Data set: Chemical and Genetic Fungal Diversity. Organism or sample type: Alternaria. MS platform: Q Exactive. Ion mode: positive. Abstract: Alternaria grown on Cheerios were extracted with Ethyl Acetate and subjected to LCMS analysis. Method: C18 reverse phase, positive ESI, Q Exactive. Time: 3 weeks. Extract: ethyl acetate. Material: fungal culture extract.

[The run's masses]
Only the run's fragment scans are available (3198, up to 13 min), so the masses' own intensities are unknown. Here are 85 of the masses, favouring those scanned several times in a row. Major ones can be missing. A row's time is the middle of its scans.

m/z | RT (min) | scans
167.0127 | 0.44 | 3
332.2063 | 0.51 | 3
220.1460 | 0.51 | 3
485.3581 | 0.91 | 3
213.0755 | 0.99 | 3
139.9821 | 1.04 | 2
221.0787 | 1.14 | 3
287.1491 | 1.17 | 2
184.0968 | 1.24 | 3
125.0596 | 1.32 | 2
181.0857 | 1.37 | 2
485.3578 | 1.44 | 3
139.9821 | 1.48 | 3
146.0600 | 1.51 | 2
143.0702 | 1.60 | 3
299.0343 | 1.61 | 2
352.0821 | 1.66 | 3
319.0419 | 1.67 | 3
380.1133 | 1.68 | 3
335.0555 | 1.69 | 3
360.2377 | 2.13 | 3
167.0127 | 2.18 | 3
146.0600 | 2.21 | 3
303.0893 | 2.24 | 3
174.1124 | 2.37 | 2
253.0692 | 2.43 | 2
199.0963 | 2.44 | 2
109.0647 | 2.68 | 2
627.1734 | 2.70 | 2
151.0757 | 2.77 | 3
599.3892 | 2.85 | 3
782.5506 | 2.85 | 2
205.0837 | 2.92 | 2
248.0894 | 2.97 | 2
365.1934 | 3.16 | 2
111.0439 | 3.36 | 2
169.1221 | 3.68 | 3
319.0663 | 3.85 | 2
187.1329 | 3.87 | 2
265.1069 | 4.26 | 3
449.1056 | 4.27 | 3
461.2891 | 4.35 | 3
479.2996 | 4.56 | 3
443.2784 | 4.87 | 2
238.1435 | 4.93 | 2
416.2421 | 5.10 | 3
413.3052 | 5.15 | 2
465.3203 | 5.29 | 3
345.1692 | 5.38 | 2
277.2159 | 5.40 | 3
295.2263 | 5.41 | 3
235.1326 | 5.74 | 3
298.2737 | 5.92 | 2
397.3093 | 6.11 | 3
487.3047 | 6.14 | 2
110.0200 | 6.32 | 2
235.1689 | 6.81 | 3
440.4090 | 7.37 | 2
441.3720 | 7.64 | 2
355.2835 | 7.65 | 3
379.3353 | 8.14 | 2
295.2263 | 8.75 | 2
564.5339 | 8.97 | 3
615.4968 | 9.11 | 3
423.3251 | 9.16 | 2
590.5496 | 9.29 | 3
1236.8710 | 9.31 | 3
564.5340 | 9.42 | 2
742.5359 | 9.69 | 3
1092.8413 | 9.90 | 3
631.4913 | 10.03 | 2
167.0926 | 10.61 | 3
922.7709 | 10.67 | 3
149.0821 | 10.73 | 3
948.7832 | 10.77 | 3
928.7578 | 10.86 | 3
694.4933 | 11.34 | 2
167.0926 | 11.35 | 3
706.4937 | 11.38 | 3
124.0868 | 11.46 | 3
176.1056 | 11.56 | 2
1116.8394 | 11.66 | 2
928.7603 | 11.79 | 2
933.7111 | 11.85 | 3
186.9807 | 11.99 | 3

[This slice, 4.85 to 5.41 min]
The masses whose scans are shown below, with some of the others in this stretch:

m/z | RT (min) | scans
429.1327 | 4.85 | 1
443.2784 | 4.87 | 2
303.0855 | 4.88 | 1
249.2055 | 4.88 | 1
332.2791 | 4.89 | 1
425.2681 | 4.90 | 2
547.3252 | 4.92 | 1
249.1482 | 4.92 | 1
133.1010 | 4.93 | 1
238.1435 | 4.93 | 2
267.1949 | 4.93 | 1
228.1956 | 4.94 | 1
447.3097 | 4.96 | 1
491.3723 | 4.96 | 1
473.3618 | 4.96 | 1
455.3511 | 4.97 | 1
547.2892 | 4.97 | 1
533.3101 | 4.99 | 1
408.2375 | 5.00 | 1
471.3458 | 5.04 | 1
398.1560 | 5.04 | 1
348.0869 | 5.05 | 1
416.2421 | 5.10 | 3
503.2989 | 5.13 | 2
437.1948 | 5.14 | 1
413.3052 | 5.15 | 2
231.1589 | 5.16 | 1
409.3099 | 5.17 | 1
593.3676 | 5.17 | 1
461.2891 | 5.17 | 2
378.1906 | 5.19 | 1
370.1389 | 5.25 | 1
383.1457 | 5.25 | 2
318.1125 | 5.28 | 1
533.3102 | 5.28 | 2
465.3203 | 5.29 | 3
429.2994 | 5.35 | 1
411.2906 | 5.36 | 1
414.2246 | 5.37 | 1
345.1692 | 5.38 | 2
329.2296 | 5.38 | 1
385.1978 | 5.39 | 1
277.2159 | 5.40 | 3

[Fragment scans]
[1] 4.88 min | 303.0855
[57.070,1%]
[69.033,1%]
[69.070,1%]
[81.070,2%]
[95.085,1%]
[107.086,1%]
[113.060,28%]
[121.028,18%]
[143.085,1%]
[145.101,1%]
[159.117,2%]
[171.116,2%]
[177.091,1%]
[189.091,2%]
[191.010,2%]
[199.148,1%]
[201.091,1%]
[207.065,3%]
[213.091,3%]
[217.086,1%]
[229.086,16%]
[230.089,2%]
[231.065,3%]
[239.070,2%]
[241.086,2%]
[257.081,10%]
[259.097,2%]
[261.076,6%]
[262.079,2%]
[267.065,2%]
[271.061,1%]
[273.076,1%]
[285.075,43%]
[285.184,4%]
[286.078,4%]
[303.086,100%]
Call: Ion C16H15O6+, likely [M+H]+ of C16H14O6; structure open. Estimated probability 0.88.
Assigned peaks:
  m/z 113.060 C6H9O2+
  m/z 121.028 C7H5O2+
  m/z 189.091 C12H13O2+
  m/z 207.065 C11H11O4+ (C5H4O2 lost)
  m/z 213.091 C14H13O2+ (C2H2O4 lost)
  m/z 229.086 C14H13O3+ (C2H2O3 lost)
  m/z 231.065 C13H11O4+ (C3H4O2 lost)
  m/z 241.086 C15H13O3+ (CH2O3 lost)
  m/z 257.081 C15H13O4+ (CH2O2 lost)
  m/z 259.097 C15H15O4+ (CO2 lost)
  m/z 261.076 C14H13O5+ (C2H2O lost)
  m/z 285.075 C16H13O5+ (H2O lost)
  m/z 303.086 precursor

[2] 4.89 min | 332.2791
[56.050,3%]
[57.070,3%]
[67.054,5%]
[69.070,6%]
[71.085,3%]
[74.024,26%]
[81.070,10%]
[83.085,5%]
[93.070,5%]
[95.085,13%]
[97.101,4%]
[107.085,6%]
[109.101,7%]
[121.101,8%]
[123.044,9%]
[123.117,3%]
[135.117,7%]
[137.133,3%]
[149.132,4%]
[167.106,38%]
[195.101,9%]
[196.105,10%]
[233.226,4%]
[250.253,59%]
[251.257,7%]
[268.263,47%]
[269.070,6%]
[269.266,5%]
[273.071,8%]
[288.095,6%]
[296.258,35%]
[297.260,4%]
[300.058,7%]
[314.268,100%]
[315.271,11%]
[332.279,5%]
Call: Ion C18H38NO4+, likely [M+H]+ of C18H37NO4; structure open. Estimated probability 0.98. Likely class: Fatty Acyls.
Assigned peaks:
  m/z 67.054 C5H7+
  m/z 69.070 C5H9+
  m/z 74.024 C2H4NO2+
  m/z 81.070 C6H9+
  m/z 83.085 C6H11+
  m/z 93.070 C7H9+
  m/z 95.085 C7H11+
  m/z 97.101 C7H13+
  m/z 107.085 C8H11+
  m/z 109.101 C8H13+
  m/z 121.101 C9H13+
  m/z 123.044 C7H7O2+
  m/z 135.117 C10H15+
  m/z 167.106 C10H15O2+
  m/z 250.253 C17H32N+
  m/z 268.263 C17H34NO+ (CH2O2 + H2O lost)
  m/z 296.258 C18H34NO2+ (2 H2O lost)
  m/z 314.268 C18H36NO3+ (H2O lost)
  m/z 332.279 precursor
Possible structures for C18H37NO4 [M+H]+ (probability):
  Simplifungin, CCCCCCC(O)CCCCCCCCC(O)C(N)C(=O)O, p=10%
  CCCCCCCCCCCCCC(O)CC(O)C(N)C(=O)O (in silico), p=3%
  other, p=87%

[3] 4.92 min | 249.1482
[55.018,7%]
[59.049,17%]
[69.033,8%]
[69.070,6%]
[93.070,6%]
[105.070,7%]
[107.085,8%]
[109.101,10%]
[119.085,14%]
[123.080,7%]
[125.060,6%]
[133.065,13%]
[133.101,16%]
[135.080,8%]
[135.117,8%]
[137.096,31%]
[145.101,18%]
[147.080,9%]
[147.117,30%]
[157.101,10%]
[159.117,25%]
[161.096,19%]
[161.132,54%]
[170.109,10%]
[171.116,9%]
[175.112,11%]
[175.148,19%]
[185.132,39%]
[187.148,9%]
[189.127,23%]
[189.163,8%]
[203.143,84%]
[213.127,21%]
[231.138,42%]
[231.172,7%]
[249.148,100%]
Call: Ion C15H21O3+, likely [M+H]+ of C15H20O3; structure open. Estimated probability 0.96. Likely class: Prenol lipids.
Assigned peaks:
  m/z 55.018 C3H3O+
  m/z 59.049 C3H7O+
  m/z 69.033 C4H5O+
  m/z 69.070 C5H9+
  m/z 93.070 C7H9+
  m/z 105.070 C8H9+
  m/z 107.085 C8H11+
  m/z 109.101 C8H13+
  m/z 119.085 C9H11+
  m/z 123.080 C8H11O+
  m/z 125.060 C7H9O2+
  m/z 133.065 C9H9O+
  m/z 133.101 C10H13+
  m/z 135.080 C9H11O+
  m/z 135.117 C10H15+
  m/z 137.096 C9H13O+
  m/z 145.101 C11H13+
  m/z 147.080 C10H11O+
  m/z 147.117 C11H15+
  m/z 157.101 C12H13+ (C3H8O3 lost)
  m/z 159.117 C12H15+ (C3H6O3 lost)
  m/z 161.096 C11H13O+ (C4H8O2 lost)
  m/z 161.132 C12H17+ (C3H4O3 lost)
  m/z 170.109 C13H14+•
  m/z 171.116 C13H15+ (C2H6O3 lost)
  m/z 175.112 C12H15O+ (C3H6O2 lost)
  m/z 175.148 C13H19+ (C2H2O3 lost)
  m/z 185.132 C14H17+ (CH2O2 + H2O lost)
  m/z 187.148 C14H19+ (CH2O3 lost)
  m/z 189.127 C13H17O+ (C2H4O2 lost)
  m/z 203.143 C14H19O+ (CH2O2 lost)
  m/z 213.127 C15H17O+ (2 H2O lost)
  m/z 231.138 C15H19O2+ (H2O lost)
  m/z 249.148 precursor

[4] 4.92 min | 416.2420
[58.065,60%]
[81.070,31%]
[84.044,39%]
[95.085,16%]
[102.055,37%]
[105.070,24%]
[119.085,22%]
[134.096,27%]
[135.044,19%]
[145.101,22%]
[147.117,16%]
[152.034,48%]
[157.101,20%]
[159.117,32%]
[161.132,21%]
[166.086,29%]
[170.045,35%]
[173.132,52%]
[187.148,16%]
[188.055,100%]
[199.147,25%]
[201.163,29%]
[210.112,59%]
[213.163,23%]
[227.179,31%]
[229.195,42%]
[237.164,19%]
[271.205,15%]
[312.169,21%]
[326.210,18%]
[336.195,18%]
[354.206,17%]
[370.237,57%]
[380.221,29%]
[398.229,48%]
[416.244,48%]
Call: Ion C24H34NO5+, likely [M+H]+ of C24H33NO5; structure open. Estimated probability 0.98.
Assigned peaks:
  m/z 58.065 C3H8N+
  m/z 81.070 C6H9+
  m/z 84.044 C4H6NO+
  m/z 95.085 C7H11+
  m/z 102.055 C4H8NO2+
  m/z 105.070 C8H9+
  m/z 119.085 C9H11+
  m/z 134.096 C9H12N+
  m/z 135.044 C8H7O2+
  m/z 145.101 C11H13+
  m/z 147.117 C11H15+
  m/z 152.034 C7H6NO3+
  m/z 157.101 C12H13+
  m/z 159.117 C12H15+
  m/z 161.132 C12H17+
  m/z 166.086 C9H12NO2+
  m/z 170.045 C7H8NO4+
  m/z 173.132 C13H17+
  m/z 187.148 C14H19+
  m/z 188.055 C7H10NO5+
  m/z 199.147 C15H19+
  m/z 201.163 C15H21+
  m/z 210.112 C11H16NO3+
  m/z 213.163 C16H21+
  m/z 227.179 C17H23+
  m/z 229.195 C17H25+
  m/z 237.164 C18H21+
  m/z 271.205 C19H27O+
  m/z 326.210 C21H28NO2+ (C3H6O3 lost)
  m/z 336.195 C22H26NO2+
  m/z 354.206 C22H28NO3+ (C2H6O2 lost)
  m/z 370.237 C23H32NO3+ (CH2O2 lost)
  m/z 380.221 C24H30NO3+ (2 H2O lost)
  m/z 416.244 precursor

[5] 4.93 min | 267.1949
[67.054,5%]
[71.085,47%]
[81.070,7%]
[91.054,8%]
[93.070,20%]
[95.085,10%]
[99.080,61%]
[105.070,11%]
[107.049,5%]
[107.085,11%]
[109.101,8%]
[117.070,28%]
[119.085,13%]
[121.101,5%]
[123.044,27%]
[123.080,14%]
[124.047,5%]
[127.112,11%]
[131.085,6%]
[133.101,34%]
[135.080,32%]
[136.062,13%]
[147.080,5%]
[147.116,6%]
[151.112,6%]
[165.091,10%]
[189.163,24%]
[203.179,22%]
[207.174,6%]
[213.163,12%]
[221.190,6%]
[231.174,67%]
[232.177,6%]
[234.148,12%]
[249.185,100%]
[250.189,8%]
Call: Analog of FA 18:2;O; mass difference -30.0470, -C2H6. 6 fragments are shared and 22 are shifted. Likely C16H26O3, observed as [M+H]+. The link is tentative.
Assigned peaks:
  m/z 67.054 C5H7+
  m/z 81.070 C6H9+
  m/z 91.054 C7H7+
  m/z 93.070 C7H9+
  m/z 95.085 C7H11+
  m/z 99.080 C6H11O+
  m/z 105.070 C8H9+
  m/z 107.085 C8H11+
  m/z 109.101 C8H13+
  m/z 117.070 C9H9+
  m/z 119.085 C9H11+
  m/z 121.101 C9H13+
  m/z 123.080 C8H11O+
  m/z 127.112 C8H15O+
  m/z 131.085 C10H11+
  m/z 133.101 C10H13+
  m/z 135.080 C9H11O+
  m/z 147.116 C11H15+
  m/z 151.112 C10H15O+
  m/z 165.091 C10H13O2+
  m/z 203.179 C15H23+ (CH2O2 + H2O lost)
  m/z 213.163 C16H21+ (3 H2O lost)
  m/z 221.190 C15H25O+ (CH2O2 lost)
  m/z 231.174 C16H23O+ (2 H2O lost)
  m/z 249.185 C16H25O2+ (H2O lost)

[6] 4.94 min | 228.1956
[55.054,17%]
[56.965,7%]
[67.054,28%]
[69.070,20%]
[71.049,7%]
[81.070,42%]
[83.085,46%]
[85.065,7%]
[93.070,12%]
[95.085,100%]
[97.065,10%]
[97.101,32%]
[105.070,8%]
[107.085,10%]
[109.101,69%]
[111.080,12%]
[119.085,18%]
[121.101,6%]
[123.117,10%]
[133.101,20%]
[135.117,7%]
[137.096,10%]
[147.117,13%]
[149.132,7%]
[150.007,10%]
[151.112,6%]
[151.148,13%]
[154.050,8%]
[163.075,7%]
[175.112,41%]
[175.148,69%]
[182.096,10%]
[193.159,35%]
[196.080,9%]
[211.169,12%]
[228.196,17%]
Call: Composition C13H26NO2+; not identified further. Estimated probability 1.00. Likely class: Fatty Acyls.
Assigned peaks:
  m/z 55.054 C4H7+
  m/z 67.054 C5H7+
  m/z 69.070 C5H9+
  m/z 71.049 C4H7O+
  m/z 81.070 C6H9+
  m/z 83.085 C6H11+
  m/z 85.065 C5H9O+
  m/z 93.070 C7H9+
  m/z 95.085 C7H11+
  m/z 97.065 C6H9O+
  m/z 97.101 C7H13+
  m/z 105.070 C8H9+
  m/z 107.085 C8H11+
  m/z 109.101 C8H13+
  m/z 111.080 C7H11O+
  m/z 119.085 C9H11+
  m/z 121.101 C9H13+
  m/z 123.117 C9H15+
  m/z 133.101 C10H13+
  m/z 135.117 C10H15+
  m/z 147.117 C11H15+
  m/z 149.132 C11H17+
  m/z 151.112 C10H15O+
  m/z 151.148 C11H19+ (C2H7NO2 lost)
  m/z 175.148 C13H19+ (2 H2O + NH3 lost)
  m/z 193.159 C13H21O+ (H2O + NH3 lost)
  m/z 211.169 C13H23O2+ (NH3 lost)
  m/z 228.196 precursor

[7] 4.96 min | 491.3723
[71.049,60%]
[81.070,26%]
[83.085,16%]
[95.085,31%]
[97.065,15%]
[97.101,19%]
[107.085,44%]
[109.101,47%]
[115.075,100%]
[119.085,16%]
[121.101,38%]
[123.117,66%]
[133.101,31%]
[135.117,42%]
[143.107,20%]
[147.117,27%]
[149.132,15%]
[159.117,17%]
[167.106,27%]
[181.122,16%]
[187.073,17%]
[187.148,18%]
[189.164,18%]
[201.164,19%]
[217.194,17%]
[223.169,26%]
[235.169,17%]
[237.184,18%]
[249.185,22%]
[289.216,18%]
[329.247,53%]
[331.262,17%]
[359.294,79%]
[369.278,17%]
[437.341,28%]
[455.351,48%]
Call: Composition C30H51O5+; not identified further. Estimated probability 1.00.
Assigned peaks:
  m/z 71.049 C4H7O+
  m/z 81.070 C6H9+
  m/z 83.085 C6H11+
  m/z 95.085 C7H11+
  m/z 97.065 C6H9O+
  m/z 97.101 C7H13+
  m/z 107.085 C8H11+
  m/z 109.101 C8H13+
  m/z 115.075 C6H11O2+
  m/z 119.085 C9H11+
  m/z 121.101 C9H13+
  m/z 123.117 C9H15+
  m/z 133.101 C10H13+
  m/z 135.117 C10H15+
  m/z 143.107 C8H15O2+
  m/z 147.117 C11H15+
  m/z 149.132 C11H17+
  m/z 159.117 C12H15+
  m/z 167.106 C10H15O2+
  m/z 181.122 C11H17O2+
  m/z 187.148 C14H19+
  m/z 189.164 C14H21+
  m/z 201.164 C15H21+
  m/z 217.194 C16H25+
  m/z 223.169 C14H23O2+
  m/z 235.169 C15H23O2+
  m/z 237.184 C15H25O2+
  m/z 249.185 C16H25O2+
  m/z 289.216 C19H29O2+
  m/z 329.247 C22H33O2+
  m/z 331.262 C22H35O2+
  m/z 359.294 C24H39O2+
  m/z 437.341 C30H45O2+ (3 H2O lost)
  m/z 455.351 C30H47O3+ (2 H2O lost)

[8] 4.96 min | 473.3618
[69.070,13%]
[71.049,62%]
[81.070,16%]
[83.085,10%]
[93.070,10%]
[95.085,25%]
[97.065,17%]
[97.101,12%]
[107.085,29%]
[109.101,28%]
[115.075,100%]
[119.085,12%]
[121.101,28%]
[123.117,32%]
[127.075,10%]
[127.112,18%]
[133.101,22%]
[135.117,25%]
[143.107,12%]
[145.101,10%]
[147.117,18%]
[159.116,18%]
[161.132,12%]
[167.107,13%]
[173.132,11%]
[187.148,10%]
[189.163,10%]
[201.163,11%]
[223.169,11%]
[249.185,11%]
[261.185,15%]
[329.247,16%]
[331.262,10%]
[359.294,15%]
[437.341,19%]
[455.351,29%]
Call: Composition C30H49O4+; not identified further. Estimated probability 1.00.
Assigned peaks:
  m/z 69.070 C5H9+
  m/z 71.049 C4H7O+
  m/z 81.070 C6H9+
  m/z 83.085 C6H11+
  m/z 93.070 C7H9+
  m/z 95.085 C7H11+
  m/z 97.065 C6H9O+
  m/z 97.101 C7H13+
  m/z 107.085 C8H11+
  m/z 109.101 C8H13+
  m/z 115.075 C6H11O2+
  m/z 119.085 C9H11+
  m/z 121.101 C9H13+
  m/z 123.117 C9H15+
  m/z 127.075 C7H11O2+
  m/z 127.112 C8H15O+
  m/z 133.101 C10H13+
  m/z 135.117 C10H15+
  m/z 143.107 C8H15O2+
  m/z 145.101 C11H13+
  m/z 147.117 C11H15+
  m/z 159.116 C12H15+
  m/z 161.132 C12H17+
  m/z 167.107 C10H15O2+
  m/z 173.132 C13H17+
  m/z 187.148 C14H19+
  m/z 189.163 C14H21+
  m/z 201.163 C15H21+
  m/z 223.169 C14H23O2+
  m/z 249.185 C16H25O2+
  m/z 261.185 C17H25O2+
  m/z 329.247 C22H33O2+
  m/z 331.262 C22H35O2+
  m/z 359.294 C24H39O2+
  m/z 437.341 C30H45O2+ (2 H2O lost)
  m/z 455.351 C30H47O3+ (H2O lost)

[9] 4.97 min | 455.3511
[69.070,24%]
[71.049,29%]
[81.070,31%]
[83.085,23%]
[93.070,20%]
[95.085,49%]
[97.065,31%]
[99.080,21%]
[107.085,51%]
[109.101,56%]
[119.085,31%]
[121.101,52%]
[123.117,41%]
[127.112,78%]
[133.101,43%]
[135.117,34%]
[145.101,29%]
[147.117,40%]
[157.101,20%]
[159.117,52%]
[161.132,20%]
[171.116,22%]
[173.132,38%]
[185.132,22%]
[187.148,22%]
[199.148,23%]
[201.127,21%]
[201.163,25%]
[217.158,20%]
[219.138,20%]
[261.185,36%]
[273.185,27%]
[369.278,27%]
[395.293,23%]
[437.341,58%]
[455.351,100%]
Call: Composition C30H47O3+; not identified further. Estimated probability 1.00. Likely class: Prenol lipids.
Assigned peaks:
  m/z 69.070 C5H9+
  m/z 71.049 C4H7O+
  m/z 81.070 C6H9+
  m/z 83.085 C6H11+
  m/z 93.070 C7H9+
  m/z 95.085 C7H11+
  m/z 97.065 C6H9O+
  m/z 99.080 C6H11O+
  m/z 107.085 C8H11+
  m/z 109.101 C8H13+
  m/z 119.085 C9H11+
  m/z 121.101 C9H13+
  m/z 123.117 C9H15+
  m/z 127.112 C8H15O+
  m/z 133.101 C10H13+
  m/z 135.117 C10H15+
  m/z 145.101 C11H13+
  m/z 147.117 C11H15+
  m/z 157.101 C12H13+
  m/z 159.117 C12H15+
  m/z 161.132 C12H17+
  m/z 171.116 C13H15+
  m/z 173.132 C13H17+
  m/z 185.132 C14H17+
  m/z 187.148 C14H19+
  m/z 199.148 C15H19+
  m/z 201.127 C14H17O+
  m/z 201.163 C15H21+
  m/z 217.158 C15H21O+
  m/z 219.138 C14H19O2+
  m/z 261.185 C17H25O2+
  m/z 273.185 C18H25O2+
  m/z 369.278 C25H37O2+ (C5H10O lost)
  m/z 437.341 C30H45O2+ (H2O lost)
  m/z 455.351 precursor

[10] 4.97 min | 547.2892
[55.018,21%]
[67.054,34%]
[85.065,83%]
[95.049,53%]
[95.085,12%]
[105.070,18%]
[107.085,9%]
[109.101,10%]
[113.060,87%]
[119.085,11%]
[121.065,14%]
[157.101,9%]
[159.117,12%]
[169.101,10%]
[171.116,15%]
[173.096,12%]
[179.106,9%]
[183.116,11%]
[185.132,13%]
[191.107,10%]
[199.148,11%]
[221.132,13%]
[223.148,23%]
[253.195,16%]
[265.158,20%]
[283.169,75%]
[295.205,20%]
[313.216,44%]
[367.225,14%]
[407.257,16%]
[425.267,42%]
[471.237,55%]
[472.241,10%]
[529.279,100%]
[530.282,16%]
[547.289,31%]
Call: Composition C30H43O9+; not identified further. Estimated probability 0.93.
Assigned peaks:
  m/z 55.018 C3H3O+
  m/z 67.054 C5H7+
  m/z 85.065 C5H9O+
  m/z 95.049 C6H7O+
  m/z 95.085 C7H11+
  m/z 105.070 C8H9+
  m/z 107.085 C8H11+
  m/z 109.101 C8H13+
  m/z 113.060 C6H9O2+
  m/z 119.085 C9H11+
  m/z 121.065 C8H9O+
  m/z 157.101 C12H13+
  m/z 159.117 C12H15+
  m/z 169.101 C13H13+
  m/z 171.116 C13H15+
  m/z 173.096 C12H13O+
  m/z 179.106 C11H15O2+
  m/z 183.116 C14H15+
  m/z 185.132 C14H17+
  m/z 191.107 C12H15O2+
  m/z 199.148 C15H19+
  m/z 221.132 C17H17+
  m/z 223.148 C17H19+
  m/z 253.195 C19H25+
  m/z 265.158 C19H21O+
  m/z 283.169 C19H23O2+
  m/z 295.205 C21H27O+
  m/z 313.216 C21H29O2+
  m/z 367.225 C24H31O3+
  m/z 407.257 C27H35O3+
  m/z 425.267 C27H37O4+
  m/z 471.237 C27H35O7+ (C3H8O2 lost)
  m/z 529.279 C30H41O8+ (H2O lost)
  m/z 547.289 precursor

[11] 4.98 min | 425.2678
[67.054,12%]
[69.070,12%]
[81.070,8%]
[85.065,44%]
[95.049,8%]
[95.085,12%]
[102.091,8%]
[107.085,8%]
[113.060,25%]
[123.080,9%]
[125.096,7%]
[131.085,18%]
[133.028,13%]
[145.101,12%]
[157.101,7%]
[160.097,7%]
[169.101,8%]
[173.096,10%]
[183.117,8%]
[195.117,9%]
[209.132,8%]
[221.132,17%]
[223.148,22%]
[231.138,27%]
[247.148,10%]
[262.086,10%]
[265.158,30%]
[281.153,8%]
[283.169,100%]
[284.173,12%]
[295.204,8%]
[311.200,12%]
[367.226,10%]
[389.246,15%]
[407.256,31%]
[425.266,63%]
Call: Composition C27H37O4+; not identified further. Estimated probability 1.00.
Assigned peaks:
  m/z 67.054 C5H7+
  m/z 69.070 C5H9+
  m/z 81.070 C6H9+
  m/z 85.065 C5H9O+
  m/z 95.049 C6H7O+
  m/z 95.085 C7H11+
  m/z 107.085 C8H11+
  m/z 113.060 C6H9O2+
  m/z 123.080 C8H11O+
  m/z 125.096 C8H13O+
  m/z 131.085 C10H11+
  m/z 133.028 C8H5O2+
  m/z 145.101 C11H13+
  m/z 157.101 C12H13+
  m/z 169.101 C13H13+
  m/z 173.096 C12H13O+
  m/z 183.117 C14H15+
  m/z 195.117 C15H15+
  m/z 209.132 C16H17+
  m/z 221.132 C17H17+
  m/z 223.148 C17H19+
  m/z 231.138 C15H19O2+
  m/z 247.148 C19H19+
  m/z 265.158 C19H21O+
  m/z 281.153 C19H21O2+
  m/z 283.169 C19H23O2+
  m/z 311.200 C21H27O2+
  m/z 367.226 C24H31O3+ (C3H6O lost)
  m/z 389.246 C27H33O2+ (2 H2O lost)
  m/z 425.266 precursor

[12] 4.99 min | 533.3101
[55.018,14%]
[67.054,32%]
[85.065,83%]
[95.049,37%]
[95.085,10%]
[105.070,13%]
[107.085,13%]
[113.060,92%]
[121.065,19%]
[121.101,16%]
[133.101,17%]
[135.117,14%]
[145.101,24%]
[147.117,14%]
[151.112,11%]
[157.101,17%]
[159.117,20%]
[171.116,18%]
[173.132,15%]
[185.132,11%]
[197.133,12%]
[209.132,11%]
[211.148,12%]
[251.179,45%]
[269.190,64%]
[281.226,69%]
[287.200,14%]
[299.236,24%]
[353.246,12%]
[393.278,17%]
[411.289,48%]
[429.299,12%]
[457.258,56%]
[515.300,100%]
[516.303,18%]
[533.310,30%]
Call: Composition C30H45O8+; not identified further. Estimated probability 0.99.
Assigned peaks:
  m/z 55.018 C3H3O+
  m/z 67.054 C5H7+
  m/z 85.065 C5H9O+
  m/z 95.049 C6H7O+
  m/z 95.085 C7H11+
  m/z 105.070 C8H9+
  m/z 107.085 C8H11+
  m/z 113.060 C6H9O2+
  m/z 121.065 C8H9O+
  m/z 121.101 C9H13+
  m/z 133.101 C10H13+
  m/z 135.117 C10H15+
  m/z 145.101 C11H13+
  m/z 147.117 C11H15+
  m/z 151.112 C10H15O+
  m/z 157.101 C12H13+
  m/z 159.117 C12H15+
  m/z 171.116 C13H15+
  m/z 173.132 C13H17+
  m/z 185.132 C14H17+
  m/z 197.133 C15H17+
  m/z 209.132 C16H17+
  m/z 211.148 C16H19+
  m/z 251.179 C19H23+
  m/z 269.190 C19H25O+
  m/z 281.226 C21H29+
  m/z 287.200 C19H27O2+
  m/z 299.236 C21H31O+
  m/z 353.246 C24H33O2+
  m/z 393.278 C27H37O2+
  m/z 411.289 C27H39O3+
  m/z 429.299 C27H41O4+
  m/z 457.258 C27H37O6+ (C3H8O2 lost)
  m/z 515.300 C30H43O7+ (H2O lost)
  m/z 533.310 precursor

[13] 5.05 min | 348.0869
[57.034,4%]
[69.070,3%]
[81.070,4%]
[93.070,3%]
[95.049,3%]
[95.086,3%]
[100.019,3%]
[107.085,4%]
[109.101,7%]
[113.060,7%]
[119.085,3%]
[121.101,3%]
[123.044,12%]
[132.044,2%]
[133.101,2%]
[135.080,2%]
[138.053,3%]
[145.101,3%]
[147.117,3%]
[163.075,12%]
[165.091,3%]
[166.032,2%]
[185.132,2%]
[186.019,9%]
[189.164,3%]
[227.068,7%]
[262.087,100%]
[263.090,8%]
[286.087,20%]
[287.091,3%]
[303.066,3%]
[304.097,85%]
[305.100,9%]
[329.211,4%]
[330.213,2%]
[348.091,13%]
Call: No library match. Tentative formulas, best first: C15H17F3NO3S+ 0.18. Mass differences fit CO2 to 304.097, C3H2O3 to 262.087. Small ions: 123.044 C7H7O2+, 113.060 C6H9O2+, 109.101 C8H13+.

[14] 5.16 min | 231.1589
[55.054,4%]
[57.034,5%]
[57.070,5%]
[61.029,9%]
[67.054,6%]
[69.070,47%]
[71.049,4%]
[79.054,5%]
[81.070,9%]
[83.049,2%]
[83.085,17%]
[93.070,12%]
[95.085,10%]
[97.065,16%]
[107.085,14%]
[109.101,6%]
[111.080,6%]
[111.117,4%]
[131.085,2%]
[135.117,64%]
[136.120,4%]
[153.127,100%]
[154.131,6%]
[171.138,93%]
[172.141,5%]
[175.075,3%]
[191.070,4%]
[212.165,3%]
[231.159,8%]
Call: [M+H]+ of C12H22O4; a weak lead is 11-methoxy-11-oxoundecanoic acid, COC(=O)CCCCCCCCCC(=O)O or something close to it. Estimated probability 0.51.
Assigned peaks:
  m/z 55.054 C4H7+
  m/z 57.034 C3H5O+
  m/z 57.070 C4H9+
  m/z 61.029 C2H5O2+
  m/z 67.054 C5H7+
  m/z 69.070 C5H9+
  m/z 79.054 C6H7+
  m/z 81.070 C6H9+
  m/z 83.085 C6H11+
  m/z 93.070 C7H9+
  m/z 95.085 C7H11+
  m/z 97.065 C6H9O+
  m/z 107.085 C8H11+
  m/z 109.101 C8H13+
  m/z 111.080 C7H11O+
  m/z 135.117 C10H15+
  m/z 153.127 C10H17O+ (C2H6O3 lost)
  m/z 171.138 C10H19O2+ (C2H4O2 lost)
  m/z 231.159 precursor
Possible structures for C12H22O4 [M+H]+ (probability):
  11-methoxy-11-oxoundecanoic acid, COC(=O)CCCCCCCCCC(=O)O, p=21%
  Dodecanedioic acid, O=C(O)CCCCCCCCCCC(=O)O, p=13%
  other, p=66%

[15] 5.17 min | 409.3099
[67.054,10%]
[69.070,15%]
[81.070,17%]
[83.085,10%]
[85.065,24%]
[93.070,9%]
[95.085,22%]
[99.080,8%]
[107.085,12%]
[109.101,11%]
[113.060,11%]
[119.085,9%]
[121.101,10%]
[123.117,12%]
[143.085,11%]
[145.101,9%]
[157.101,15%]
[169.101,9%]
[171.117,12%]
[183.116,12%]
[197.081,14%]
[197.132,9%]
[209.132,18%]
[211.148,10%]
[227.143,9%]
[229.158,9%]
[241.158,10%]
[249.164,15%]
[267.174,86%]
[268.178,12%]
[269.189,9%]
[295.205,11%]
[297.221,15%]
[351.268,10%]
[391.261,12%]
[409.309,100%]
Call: Ion formula probably C28H41O2+. This scan alone may not settle the call. Estimated probability 0.79.
Assigned peaks:
  m/z 67.054 C5H7+
  m/z 69.070 C5H9+
  m/z 81.070 C6H9+
  m/z 83.085 C6H11+
  m/z 85.065 C5H9O+
  m/z 93.070 C7H9+
  m/z 95.085 C7H11+
  m/z 99.080 C6H11O+
  m/z 107.085 C8H11+
  m/z 109.101 C8H13+
  m/z 113.060 C6H9O2+
  m/z 119.085 C9H11+
  m/z 121.101 C9H13+
  m/z 123.117 C9H15+
  m/z 143.085 C11H11+
  m/z 145.101 C11H13+
  m/z 157.101 C12H13+
  m/z 169.101 C13H13+
  m/z 171.117 C13H15+
  m/z 183.116 C14H15+
  m/z 197.132 C15H17+
  m/z 209.132 C16H17+
  m/z 211.148 C16H19+
  m/z 227.143 C16H19O+
  m/z 229.158 C16H21O+
  m/z 241.158 C17H21O+
  m/z 249.164 C19H21+
  m/z 267.174 C19H23O+
  m/z 269.189 C19H25O+
  m/z 295.205 C21H27O+
  m/z 297.221 C21H29O+
  m/z 351.268 C25H35O+ (C3H6O lost)
  m/z 409.309 precursor

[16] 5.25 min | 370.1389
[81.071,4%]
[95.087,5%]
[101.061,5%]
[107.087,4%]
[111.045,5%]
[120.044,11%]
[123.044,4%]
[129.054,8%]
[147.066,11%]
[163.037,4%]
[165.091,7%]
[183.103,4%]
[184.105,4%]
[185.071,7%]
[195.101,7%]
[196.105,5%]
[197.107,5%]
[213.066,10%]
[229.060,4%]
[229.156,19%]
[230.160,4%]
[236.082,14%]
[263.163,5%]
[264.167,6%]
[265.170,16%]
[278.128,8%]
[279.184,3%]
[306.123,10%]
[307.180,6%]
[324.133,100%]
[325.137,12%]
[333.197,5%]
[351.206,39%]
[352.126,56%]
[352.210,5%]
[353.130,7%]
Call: Ion C19H20N3O5+, likely [M+H]+ of C19H19N3O5; structure open.

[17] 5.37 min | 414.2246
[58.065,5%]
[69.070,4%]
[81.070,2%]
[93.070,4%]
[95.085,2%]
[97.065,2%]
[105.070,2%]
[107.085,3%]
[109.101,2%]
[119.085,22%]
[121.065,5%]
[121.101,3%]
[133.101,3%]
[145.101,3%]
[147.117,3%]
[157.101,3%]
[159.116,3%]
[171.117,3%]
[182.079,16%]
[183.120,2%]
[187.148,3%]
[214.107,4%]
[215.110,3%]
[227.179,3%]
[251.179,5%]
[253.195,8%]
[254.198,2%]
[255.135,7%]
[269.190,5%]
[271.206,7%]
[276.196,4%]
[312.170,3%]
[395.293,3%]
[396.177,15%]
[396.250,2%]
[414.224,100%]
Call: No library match. Formula: undetermined. Small ions: 171.117 C13H15+, 159.116 C12H15+, 157.101 C12H13+, 147.117 C11H15+, 145.101 C11H13+, 133.101 C10H13+, 121.101 C9H13+, 121.065 C8H9O+, 119.085 C9H11+, 109.101 C8H13+, 107.085 C8H11+, 105.070 C8H9+, 97.065 C6H9O+, 95.085 C7H11+, 93.070 C7H9+, 81.070 C6H9+, 69.070 C5H9+, 58.065 C3H8N+.

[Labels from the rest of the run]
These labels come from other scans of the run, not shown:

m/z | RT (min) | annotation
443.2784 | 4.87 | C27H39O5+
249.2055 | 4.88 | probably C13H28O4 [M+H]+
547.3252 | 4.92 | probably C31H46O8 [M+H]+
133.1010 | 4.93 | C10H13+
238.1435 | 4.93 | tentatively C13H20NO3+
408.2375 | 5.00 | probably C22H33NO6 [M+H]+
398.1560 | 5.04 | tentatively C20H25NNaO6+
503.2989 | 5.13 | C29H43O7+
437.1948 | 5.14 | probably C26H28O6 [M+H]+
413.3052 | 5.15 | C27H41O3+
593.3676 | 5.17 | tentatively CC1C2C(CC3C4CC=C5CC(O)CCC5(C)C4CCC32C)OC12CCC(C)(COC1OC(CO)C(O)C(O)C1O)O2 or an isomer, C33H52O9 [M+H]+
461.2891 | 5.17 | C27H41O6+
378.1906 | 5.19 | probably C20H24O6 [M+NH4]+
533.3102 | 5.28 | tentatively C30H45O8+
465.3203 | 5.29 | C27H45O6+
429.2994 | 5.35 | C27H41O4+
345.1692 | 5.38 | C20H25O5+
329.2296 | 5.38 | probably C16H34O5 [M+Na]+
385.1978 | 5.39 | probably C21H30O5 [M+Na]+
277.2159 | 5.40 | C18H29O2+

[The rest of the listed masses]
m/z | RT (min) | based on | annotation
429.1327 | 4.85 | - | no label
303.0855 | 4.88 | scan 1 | probably C16H14O6 [M+H]+
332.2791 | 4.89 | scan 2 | probably C18H37NO4 [M+H]+
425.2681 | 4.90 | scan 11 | C27H37O4+
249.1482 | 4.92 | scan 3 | probably C15H20O3 [M+H]+
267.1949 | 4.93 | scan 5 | probably C16H26O3 [M+H]+
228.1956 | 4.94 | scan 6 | C13H26NO2+
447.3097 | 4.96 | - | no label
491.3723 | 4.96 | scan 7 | C30H51O5+
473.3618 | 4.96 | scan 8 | C30H49O4+
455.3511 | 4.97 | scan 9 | C30H47O3+
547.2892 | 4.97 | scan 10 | C30H43O9+
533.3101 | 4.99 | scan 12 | C30H45O8+
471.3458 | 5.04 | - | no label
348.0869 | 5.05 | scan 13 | no label
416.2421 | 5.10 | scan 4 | probably C24H33NO5 [M+H]+
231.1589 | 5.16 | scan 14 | tentatively 11-methoxy-11-oxoundecanoic acid or an isomer, C12H22O4 [M+H]+
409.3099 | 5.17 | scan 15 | tentatively C28H41O2+
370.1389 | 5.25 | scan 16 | probably C19H19N3O5 [M+H]+
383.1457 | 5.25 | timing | probably [M+Na]+ of the molecule that gives 378.1906 (C20H24O6)
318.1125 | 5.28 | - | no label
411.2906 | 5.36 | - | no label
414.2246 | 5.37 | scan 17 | no label

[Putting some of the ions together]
- At 5.19 min, 2 masses probably come from one molecule, C20H24O6: 378.1906 [M+NH4]+ and 383.1457 [M+Na]+.